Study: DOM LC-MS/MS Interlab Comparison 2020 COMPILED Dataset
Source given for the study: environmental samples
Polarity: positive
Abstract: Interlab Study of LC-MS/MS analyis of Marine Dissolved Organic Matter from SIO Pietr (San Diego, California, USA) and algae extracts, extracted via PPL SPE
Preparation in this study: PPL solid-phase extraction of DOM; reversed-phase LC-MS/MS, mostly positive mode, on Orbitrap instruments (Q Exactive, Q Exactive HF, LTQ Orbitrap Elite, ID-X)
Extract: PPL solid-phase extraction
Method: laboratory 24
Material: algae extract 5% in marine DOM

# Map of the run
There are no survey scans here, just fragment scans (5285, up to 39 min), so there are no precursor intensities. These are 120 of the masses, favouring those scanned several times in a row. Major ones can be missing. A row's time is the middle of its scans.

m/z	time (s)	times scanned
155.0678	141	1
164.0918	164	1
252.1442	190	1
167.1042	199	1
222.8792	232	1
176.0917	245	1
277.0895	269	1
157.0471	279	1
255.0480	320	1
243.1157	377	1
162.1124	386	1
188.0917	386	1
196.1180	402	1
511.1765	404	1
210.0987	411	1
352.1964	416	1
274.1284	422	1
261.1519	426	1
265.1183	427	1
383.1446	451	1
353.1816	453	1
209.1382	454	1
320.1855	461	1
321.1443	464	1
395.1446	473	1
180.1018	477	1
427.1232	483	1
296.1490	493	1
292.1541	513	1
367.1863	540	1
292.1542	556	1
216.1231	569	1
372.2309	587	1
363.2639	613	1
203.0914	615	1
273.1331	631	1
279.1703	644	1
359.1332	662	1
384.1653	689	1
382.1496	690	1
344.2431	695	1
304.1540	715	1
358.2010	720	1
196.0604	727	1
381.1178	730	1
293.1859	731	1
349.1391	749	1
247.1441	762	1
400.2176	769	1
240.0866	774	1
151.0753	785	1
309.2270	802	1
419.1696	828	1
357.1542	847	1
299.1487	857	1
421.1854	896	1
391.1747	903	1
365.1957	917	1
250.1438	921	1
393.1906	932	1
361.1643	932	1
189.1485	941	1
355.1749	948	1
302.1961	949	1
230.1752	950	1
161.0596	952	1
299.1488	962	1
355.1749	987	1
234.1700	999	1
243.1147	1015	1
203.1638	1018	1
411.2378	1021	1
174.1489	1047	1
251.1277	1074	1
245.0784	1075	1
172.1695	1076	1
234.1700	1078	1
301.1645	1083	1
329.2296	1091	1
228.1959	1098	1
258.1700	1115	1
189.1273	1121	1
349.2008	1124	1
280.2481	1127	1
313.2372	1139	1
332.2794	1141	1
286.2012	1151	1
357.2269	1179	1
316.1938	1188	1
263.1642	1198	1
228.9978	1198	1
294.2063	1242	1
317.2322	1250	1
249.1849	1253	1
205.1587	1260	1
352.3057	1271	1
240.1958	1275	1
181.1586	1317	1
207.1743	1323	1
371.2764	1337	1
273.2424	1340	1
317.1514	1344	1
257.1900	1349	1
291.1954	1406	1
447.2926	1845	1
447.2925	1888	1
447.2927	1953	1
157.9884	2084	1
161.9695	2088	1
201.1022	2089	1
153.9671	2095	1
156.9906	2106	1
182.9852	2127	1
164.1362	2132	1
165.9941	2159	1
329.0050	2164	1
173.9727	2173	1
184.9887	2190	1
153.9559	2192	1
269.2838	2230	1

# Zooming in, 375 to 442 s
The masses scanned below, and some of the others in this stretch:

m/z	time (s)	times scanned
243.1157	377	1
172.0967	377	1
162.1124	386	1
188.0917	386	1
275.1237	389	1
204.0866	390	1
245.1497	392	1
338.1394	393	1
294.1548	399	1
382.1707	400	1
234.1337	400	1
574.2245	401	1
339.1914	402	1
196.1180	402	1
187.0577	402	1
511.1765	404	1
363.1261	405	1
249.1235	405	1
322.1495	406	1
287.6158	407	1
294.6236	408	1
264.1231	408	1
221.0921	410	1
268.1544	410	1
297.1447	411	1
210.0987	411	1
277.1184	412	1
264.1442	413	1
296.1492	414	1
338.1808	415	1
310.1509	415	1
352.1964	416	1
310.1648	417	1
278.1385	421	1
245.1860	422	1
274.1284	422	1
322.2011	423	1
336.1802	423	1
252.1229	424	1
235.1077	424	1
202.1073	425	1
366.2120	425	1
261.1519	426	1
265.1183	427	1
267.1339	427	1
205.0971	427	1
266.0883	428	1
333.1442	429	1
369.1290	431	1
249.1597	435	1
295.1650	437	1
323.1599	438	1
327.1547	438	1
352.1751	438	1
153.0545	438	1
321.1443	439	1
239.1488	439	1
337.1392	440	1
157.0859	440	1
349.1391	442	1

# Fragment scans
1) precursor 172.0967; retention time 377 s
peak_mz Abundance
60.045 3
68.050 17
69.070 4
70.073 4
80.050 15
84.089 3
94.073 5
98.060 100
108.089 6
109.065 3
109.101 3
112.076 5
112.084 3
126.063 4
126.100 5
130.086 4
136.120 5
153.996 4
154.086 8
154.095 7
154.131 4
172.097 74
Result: The ion is C8H14NO3+.
Peak assignments: 172.097: C8H14NO3+ precursor; 154.086: C8H12NO2+; 112.076: C6H10NO+; 98.060: C5H8NO+; 80.050: C5H6N+; 68.050: C4H6N+

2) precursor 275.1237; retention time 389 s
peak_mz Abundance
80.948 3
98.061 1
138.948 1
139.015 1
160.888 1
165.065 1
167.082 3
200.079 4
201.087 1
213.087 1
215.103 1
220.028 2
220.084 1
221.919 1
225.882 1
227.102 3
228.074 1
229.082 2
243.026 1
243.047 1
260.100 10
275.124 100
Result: Ion C11H19N2O6+, likely [M+H]+ of C11H18N2O6; structure open.
Peak assignments: 275.124: C11H19N2O6+ precursor; 260.100: C10H16N2O6+•; 229.082: C9H13N2O5+; 228.074: C9H12N2O5+•; 227.102: C10H15N2O4+; 215.103: C9H15N2O4+; 213.087: C9H13N2O4+; 201.087: C8H13N2O4+; 200.079: C8H12N2O4+•; 167.082: C8H11N2O2+; 165.065: C8H9N2O2+; 98.061: C5H8NO+

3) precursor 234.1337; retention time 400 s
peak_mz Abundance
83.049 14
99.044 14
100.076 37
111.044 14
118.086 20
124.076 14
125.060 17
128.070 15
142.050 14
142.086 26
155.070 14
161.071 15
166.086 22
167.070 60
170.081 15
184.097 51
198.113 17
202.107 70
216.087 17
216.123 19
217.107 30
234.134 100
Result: Ion C10H20NO5+, likely [M+H]+ of C10H19NO5; structure open. A better scan would help confirm this.
Peak assignments: 234.134: C10H20NO5+ precursor; 217.107: C10H17O5+; 216.123: C10H18NO4+; 202.107: C9H16NO4+; 198.113: C10H16NO3+; 184.097: C9H14NO3+; 170.081: C8H12NO3+; 167.070: C9H11O3+; 166.086: C9H12NO2+; 155.070: C8H11O3+; 142.086: C7H12NO2+; 128.070: C6H10NO2+; 125.060: C7H9O2+; 124.076: C7H10NO+; 118.086: C5H12NO2+; 111.044: C6H7O2+; 100.076: C5H10NO+; 99.044: C5H7O2+; 83.049: C5H7O+

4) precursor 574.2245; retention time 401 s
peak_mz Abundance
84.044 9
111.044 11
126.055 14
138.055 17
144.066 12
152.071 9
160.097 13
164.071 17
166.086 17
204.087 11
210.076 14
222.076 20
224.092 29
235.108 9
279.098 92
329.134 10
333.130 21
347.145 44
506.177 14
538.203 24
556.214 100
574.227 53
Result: Tentative formulas, best first: C24H36N3O13+, score 0.44. Neutral losses: H2O to 556.214, 2 H2O to 538.203. By mass alone: 166.086 C9H12NO2+, 160.097 C7H14NO3+, 152.071 C8H10NO2+, 144.066 C6H10NO3+, 138.055 C7H8NO2+, 126.055 C6H8NO2+, 111.044 C6H7O2+, 84.044 C4H6NO+.

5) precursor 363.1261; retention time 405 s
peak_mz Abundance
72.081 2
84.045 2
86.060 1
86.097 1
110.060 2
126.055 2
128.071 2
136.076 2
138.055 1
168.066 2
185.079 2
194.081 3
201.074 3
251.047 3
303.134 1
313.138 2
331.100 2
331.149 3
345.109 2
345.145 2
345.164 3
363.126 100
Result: Likely calcium adduct ion: CaC13H27N2O5S+.

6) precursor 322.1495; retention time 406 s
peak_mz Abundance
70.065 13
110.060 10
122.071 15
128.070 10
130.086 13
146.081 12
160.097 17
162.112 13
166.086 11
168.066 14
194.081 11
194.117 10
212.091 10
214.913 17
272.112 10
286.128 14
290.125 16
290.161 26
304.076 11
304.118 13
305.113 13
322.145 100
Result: Ion C13H24NO8+, likely [M+H]+ of C13H23NO8; structure open. A better scan would help confirm this.
Peak assignments: 286.128: C13H20NO6+; 212.091: C10H14NO4+; 194.117: C11H16NO2+; 194.081: C10H12NO3+; 168.066: C8H10NO3+; 166.086: C9H12NO2+; 162.112: C7H16NO3+; 160.097: C7H14NO3+; 146.081: C6H12NO3+; 130.086: C6H12NO2+; 128.070: C6H10NO2+; 110.060: C6H8NO+; 70.065: C4H8N+

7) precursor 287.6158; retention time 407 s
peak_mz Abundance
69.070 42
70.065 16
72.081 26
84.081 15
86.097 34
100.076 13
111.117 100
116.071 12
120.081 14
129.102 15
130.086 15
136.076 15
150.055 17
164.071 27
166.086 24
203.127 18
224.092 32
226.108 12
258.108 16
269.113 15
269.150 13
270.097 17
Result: By mass alone: 86.097 C5H12N+, 84.081 C5H10N+, 72.081 C4H10N+, 70.065 C4H8N+, 69.070 C5H9+. Often a marker: 86.097 (leucine or isoleucine immonium), 70.065 (proline immonium); isomers are possible.

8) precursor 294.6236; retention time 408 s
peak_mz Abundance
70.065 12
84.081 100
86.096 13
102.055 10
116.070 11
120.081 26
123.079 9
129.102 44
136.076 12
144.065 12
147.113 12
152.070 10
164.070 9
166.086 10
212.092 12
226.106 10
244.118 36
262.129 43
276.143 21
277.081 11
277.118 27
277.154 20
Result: By mass alone: 86.096 C5H12N+, 84.081 C5H10N+, 70.065 C4H8N+. Often a marker: 84.081 (lysine or pipecolate immonium); isomers are possible.

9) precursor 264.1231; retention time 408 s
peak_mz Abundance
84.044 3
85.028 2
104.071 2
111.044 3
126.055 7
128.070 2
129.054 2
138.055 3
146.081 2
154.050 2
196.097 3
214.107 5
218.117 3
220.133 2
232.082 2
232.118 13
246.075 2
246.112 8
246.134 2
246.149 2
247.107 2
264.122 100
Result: The ion is C14H18NO4+.
Peak assignments: 264.122: C14H18NO4+ precursor; 246.112: C14H16NO3+; 220.133: C13H18NO2+; 218.117: C13H16NO2+; 214.107: C10H16NO4+; 196.097: C10H14NO3+; 154.050: C7H8NO3+; 146.081: C6H12NO3+; 138.055: C7H8NO2+; 129.054: C6H9O3+; 128.070: C6H10NO2+; 126.055: C6H8NO2+; 111.044: C6H7O2+; 104.071: C4H10NO2+; 85.028: C4H5O2+; 84.044: C4H6NO+

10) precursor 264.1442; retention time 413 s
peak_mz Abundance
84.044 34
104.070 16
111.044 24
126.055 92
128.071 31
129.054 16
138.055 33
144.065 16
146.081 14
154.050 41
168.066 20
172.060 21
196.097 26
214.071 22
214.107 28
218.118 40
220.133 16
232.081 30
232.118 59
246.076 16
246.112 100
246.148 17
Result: Tentative composition C11H22NO6+.
Peak assignments: 232.118: C10H18NO5+; 214.107: C10H16NO4+; 196.097: C10H14NO3+; 168.066: C8H10NO3+; 146.081: C6H12NO3+; 144.065: C6H10NO3+; 138.055: C7H8NO2+; 129.054: C6H9O3+; 128.071: C6H10NO2+; 126.055: C6H8NO2+; 111.044: C6H7O2+; 104.070: C4H10NO2+; 84.044: C4H6NO+

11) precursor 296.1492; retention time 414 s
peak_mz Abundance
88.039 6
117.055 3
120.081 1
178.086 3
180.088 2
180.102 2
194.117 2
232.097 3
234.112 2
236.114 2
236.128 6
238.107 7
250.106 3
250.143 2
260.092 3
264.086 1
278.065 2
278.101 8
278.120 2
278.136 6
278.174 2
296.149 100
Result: Ion C15H22NO5+, likely [M+H]+ of C15H21NO5; structure open.
Peak assignments: 296.149: C15H22NO5+ precursor; 250.143: C14H20NO3+; 238.107: C12H16NO4+; 236.128: C13H18NO3+; 234.112: C13H16NO3+; 232.097: C13H14NO3+; 194.117: C11H16NO2+; 180.102: C10H14NO2+; 180.088: C6H14NO5+; 178.086: C10H12NO2+; 120.081: C8H10N+; 117.055: C5H9O3+; 88.039: C3H6NO2+

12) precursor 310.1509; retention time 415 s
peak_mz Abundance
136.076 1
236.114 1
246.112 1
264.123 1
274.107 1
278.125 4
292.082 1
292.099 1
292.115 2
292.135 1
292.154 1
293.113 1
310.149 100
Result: Neutral losses: CH4O to 278.125. By mass alone: 136.076 C8H10NO+.

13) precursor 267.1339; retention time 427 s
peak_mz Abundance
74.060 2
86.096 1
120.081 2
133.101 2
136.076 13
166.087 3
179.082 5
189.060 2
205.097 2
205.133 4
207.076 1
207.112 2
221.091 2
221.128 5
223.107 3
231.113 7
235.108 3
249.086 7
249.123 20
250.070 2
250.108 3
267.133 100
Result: Ion C13H19N2O4+, likely [M+H]+ of C13H18N2O4; structure open.
Peak assignments: 267.133: C13H19N2O4+ precursor; 250.108: C13H16NO4+; 249.123: C13H17N2O3+; 235.108: C12H15N2O3+; 231.113: C13H15N2O2+; 221.128: C12H17N2O2+; 221.091: C11H13N2O3+; 207.112: C11H15N2O2+; 207.076: C10H11N2O3+; 205.133: C12H17N2O+; 205.097: C11H13N2O2+; 179.082: C9H11N2O2+; 166.087: C9H12NO2+; 136.076: C8H10NO+; 133.101: C10H13+; 120.081: C8H10N+; 86.096: C5H12N+; 74.060: C3H8NO+

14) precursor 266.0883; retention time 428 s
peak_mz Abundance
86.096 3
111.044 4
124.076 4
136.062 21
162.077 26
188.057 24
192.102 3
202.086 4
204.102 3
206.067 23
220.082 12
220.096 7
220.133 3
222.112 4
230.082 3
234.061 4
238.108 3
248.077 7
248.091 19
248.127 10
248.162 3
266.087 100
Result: Ion C10H12N5O4+, likely [M+H]+ of C10H11N5O4; structure open. Class: Carboxylic acids and derivatives.
Peak assignments: 266.087: C10H12N5O4+ precursor; 234.061: C9H8N5O3+; 220.082: C9H10N5O2+; 206.067: C8H8N5O2+; 192.102: C9H12N4O+•; 188.057: C8H6N5O+; 162.077: C7H8N5+; 136.062: C5H6N5+; 124.076: C7H10NO+; 111.044: C6H7O2+

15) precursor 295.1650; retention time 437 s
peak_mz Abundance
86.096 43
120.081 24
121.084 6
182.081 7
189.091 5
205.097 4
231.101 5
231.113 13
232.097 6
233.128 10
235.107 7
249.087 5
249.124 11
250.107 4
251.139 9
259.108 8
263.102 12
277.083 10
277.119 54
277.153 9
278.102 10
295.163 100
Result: Tentative composition C15H23N2O4+. Another ion of the same compound would help confirm this.
Peak assignments: 295.163: C15H23N2O4+ precursor; 251.139: C13H19N2O3+; 250.107: C13H16NO4+; 249.124: C13H17N2O3+; 235.107: C12H15N2O3+; 233.128: C13H17N2O2+; 232.097: C13H14NO3+; 231.113: C13H15N2O2+; 231.101: C14H15O3+; 205.097: C11H13N2O2+; 189.091: C12H13O2+; 182.081: C9H12NO3+; 120.081: C8H10N+; 86.096: C5H12N+

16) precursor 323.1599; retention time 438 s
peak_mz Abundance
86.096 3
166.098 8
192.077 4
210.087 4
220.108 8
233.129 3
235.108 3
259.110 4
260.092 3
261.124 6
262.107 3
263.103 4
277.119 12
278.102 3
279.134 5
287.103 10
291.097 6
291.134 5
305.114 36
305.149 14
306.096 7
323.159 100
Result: The ion is C16H23N2O5+. Another ion of the same compound would help confirm this.

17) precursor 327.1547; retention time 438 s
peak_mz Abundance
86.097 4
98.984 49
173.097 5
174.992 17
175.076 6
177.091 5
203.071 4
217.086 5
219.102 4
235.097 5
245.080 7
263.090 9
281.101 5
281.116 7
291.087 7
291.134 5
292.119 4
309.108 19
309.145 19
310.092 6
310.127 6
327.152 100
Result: Reads as metal adduct ion.

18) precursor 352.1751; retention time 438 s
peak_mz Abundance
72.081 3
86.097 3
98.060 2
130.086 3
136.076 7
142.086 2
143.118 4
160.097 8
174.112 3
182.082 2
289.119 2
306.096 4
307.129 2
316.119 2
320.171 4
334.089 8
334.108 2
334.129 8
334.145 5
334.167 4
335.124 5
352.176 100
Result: By mass alone: 174.112 C8H16NO3+, 160.097 C7H14NO3+, 143.118 C7H15N2O+, 142.086 C7H12NO2+, 136.076 C8H10NO+, 130.086 C6H12NO2+, 98.060 C5H8NO+, 86.097 C5H12N+, 72.081 C4H10N+. Often a marker: 136.076 (tyrosine immonium), 86.097 (leucine or isoleucine immonium); isomers are possible.

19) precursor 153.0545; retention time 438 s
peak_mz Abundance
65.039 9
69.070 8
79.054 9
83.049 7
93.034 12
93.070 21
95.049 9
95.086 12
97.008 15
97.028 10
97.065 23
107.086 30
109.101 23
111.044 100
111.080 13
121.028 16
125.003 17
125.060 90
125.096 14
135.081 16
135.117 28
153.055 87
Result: Ion C8H9O3+, likely [M+H]+ of C8H8O3; structure open.
Peak assignments: 153.055: C8H9O3+ precursor; 125.060: C7H9O2+; 121.028: C7H5O2+; 111.044: C6H7O2+; 97.065: C6H9O+; 97.028: C5H5O2+; 95.049: C6H7O+; 93.034: C6H5O+; 83.049: C5H7O+; 79.054: C6H7+; 69.070: C5H9+; 65.039: C5H5+

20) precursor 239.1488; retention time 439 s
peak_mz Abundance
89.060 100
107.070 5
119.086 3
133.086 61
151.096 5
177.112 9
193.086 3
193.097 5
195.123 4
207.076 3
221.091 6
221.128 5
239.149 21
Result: [M+H]+ of C10H22O6, probably pentaethylene glycol, OCCOCCOCCOCCOCCO. Class: Organooxygen compounds.
Possible structures for C10H22O6 [M+H]+ (probability): pentaethylene glycol, OCCOCCOCCOCCOCCO 0.83; other 0.17
Peak assignments: 239.149: C10H23O6+ precursor; 195.123: C8H19O5+; 177.112: C8H17O4+ from *CCOCCOCCOCCO; 151.096: C6H15O4+ from *OCCOCCOCCO; 133.086: C6H13O3+ from *CCOCCOCCO; 107.070: C4H11O3+ from *OCCOCCO; 89.060: C4H9O2+ from *CCOCCO

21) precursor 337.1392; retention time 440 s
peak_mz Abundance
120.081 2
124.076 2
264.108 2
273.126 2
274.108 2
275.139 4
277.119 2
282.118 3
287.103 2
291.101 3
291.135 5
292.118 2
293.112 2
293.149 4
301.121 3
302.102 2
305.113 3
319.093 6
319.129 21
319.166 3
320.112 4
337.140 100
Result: Tentative composition C16H21N2O6+.
Peak assignments: 337.140: C16H21N2O6+ precursor; 320.112: C16H18NO6+; 319.129: C16H19N2O5+; 305.113: C15H17N2O5+; 302.102: C16H16NO5+; 293.149: C15H21N2O4+; 292.118: C15H18NO5+; 287.103: C15H15N2O4+; 277.119: C14H17N2O4+; 275.139: C15H19N2O3+; 274.108: C15H16NO4+; 124.076: C7H10NO+; 120.081: C8H10N+

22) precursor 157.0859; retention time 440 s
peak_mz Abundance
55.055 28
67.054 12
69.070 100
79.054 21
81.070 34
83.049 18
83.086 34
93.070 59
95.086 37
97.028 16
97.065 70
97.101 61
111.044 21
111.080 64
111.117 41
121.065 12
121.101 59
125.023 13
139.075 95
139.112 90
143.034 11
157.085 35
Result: Ion C8H13O3+, likely [M+H]+ of C8H12O3; structure open.
Peak assignments: 157.085: C8H13O3+ precursor; 139.075: C8H11O2+; 121.065: C8H9O+; 111.080: C7H11O+; 111.044: C6H7O2+; 97.065: C6H9O+; 97.028: C5H5O2+; 95.086: C7H11+; 93.070: C7H9+; 83.086: C6H11+; 83.049: C5H7O+; 81.070: C6H9+; 79.054: C6H7+; 69.070: C5H9+; 67.054: C5H7+; 55.055: C4H7+

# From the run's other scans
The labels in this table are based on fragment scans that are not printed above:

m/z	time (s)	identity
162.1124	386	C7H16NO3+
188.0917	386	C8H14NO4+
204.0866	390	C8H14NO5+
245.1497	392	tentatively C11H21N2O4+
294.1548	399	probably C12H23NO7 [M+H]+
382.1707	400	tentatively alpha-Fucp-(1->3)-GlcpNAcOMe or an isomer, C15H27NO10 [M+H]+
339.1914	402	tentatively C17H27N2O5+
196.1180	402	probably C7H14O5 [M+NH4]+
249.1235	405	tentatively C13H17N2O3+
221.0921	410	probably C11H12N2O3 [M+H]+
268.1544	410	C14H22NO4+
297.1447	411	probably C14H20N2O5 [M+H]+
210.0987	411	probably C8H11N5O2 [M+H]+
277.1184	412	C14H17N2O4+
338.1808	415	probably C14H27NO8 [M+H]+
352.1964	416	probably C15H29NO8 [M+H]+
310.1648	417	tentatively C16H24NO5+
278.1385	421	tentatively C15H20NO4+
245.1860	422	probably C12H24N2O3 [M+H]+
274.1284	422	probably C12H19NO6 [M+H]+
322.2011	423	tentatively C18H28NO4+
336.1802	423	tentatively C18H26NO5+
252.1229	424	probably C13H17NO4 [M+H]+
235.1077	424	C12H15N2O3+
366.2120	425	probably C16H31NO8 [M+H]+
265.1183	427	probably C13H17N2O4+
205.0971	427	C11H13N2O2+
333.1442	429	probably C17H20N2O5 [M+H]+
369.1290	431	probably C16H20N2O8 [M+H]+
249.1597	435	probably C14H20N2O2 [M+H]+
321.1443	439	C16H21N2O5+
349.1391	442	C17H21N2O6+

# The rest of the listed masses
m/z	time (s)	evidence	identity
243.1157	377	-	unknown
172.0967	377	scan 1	C8H14NO3+
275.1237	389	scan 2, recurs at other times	probably C11H18N2O6 [M+H]+ (perhaps background, or a peak's tail)
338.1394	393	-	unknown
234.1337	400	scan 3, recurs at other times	probably C10H19NO5 [M+H]+ (perhaps background, or a peak's tail)
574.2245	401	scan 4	unknown
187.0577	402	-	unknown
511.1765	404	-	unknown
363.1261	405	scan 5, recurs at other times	probably a calcium adduct ion (perhaps background, or a peak's tail)
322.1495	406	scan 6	probably C13H23NO8 [M+H]+
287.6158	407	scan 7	unknown
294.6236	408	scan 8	unknown
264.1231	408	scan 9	C14H18NO4+
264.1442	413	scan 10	tentatively C11H22NO6+
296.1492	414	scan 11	probably C15H21NO5 [M+H]+
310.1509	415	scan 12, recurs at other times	unknown (perhaps background, or a peak's tail)
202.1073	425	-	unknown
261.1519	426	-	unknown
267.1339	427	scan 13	probably C13H18N2O4 [M+H]+
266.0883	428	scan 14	probably C10H11N5O4 [M+H]+
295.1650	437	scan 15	tentatively C15H23N2O4+
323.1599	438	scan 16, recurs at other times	probably C16H23N2O5+ (perhaps background, or a peak's tail)
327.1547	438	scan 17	probably a metal adduct ion
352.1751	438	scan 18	unknown
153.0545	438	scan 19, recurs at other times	probably C8H8O3 [M+H]+ (perhaps background, or a peak's tail)
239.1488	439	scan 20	likely pentaethylene glycol, C10H22O6 [M+H]+, usually a lab contaminant
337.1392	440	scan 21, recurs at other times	tentatively C16H21N2O6+ (perhaps background, or a peak's tail)
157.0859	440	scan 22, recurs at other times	probably C8H12O3 [M+H]+ (perhaps background, or a peak's tail)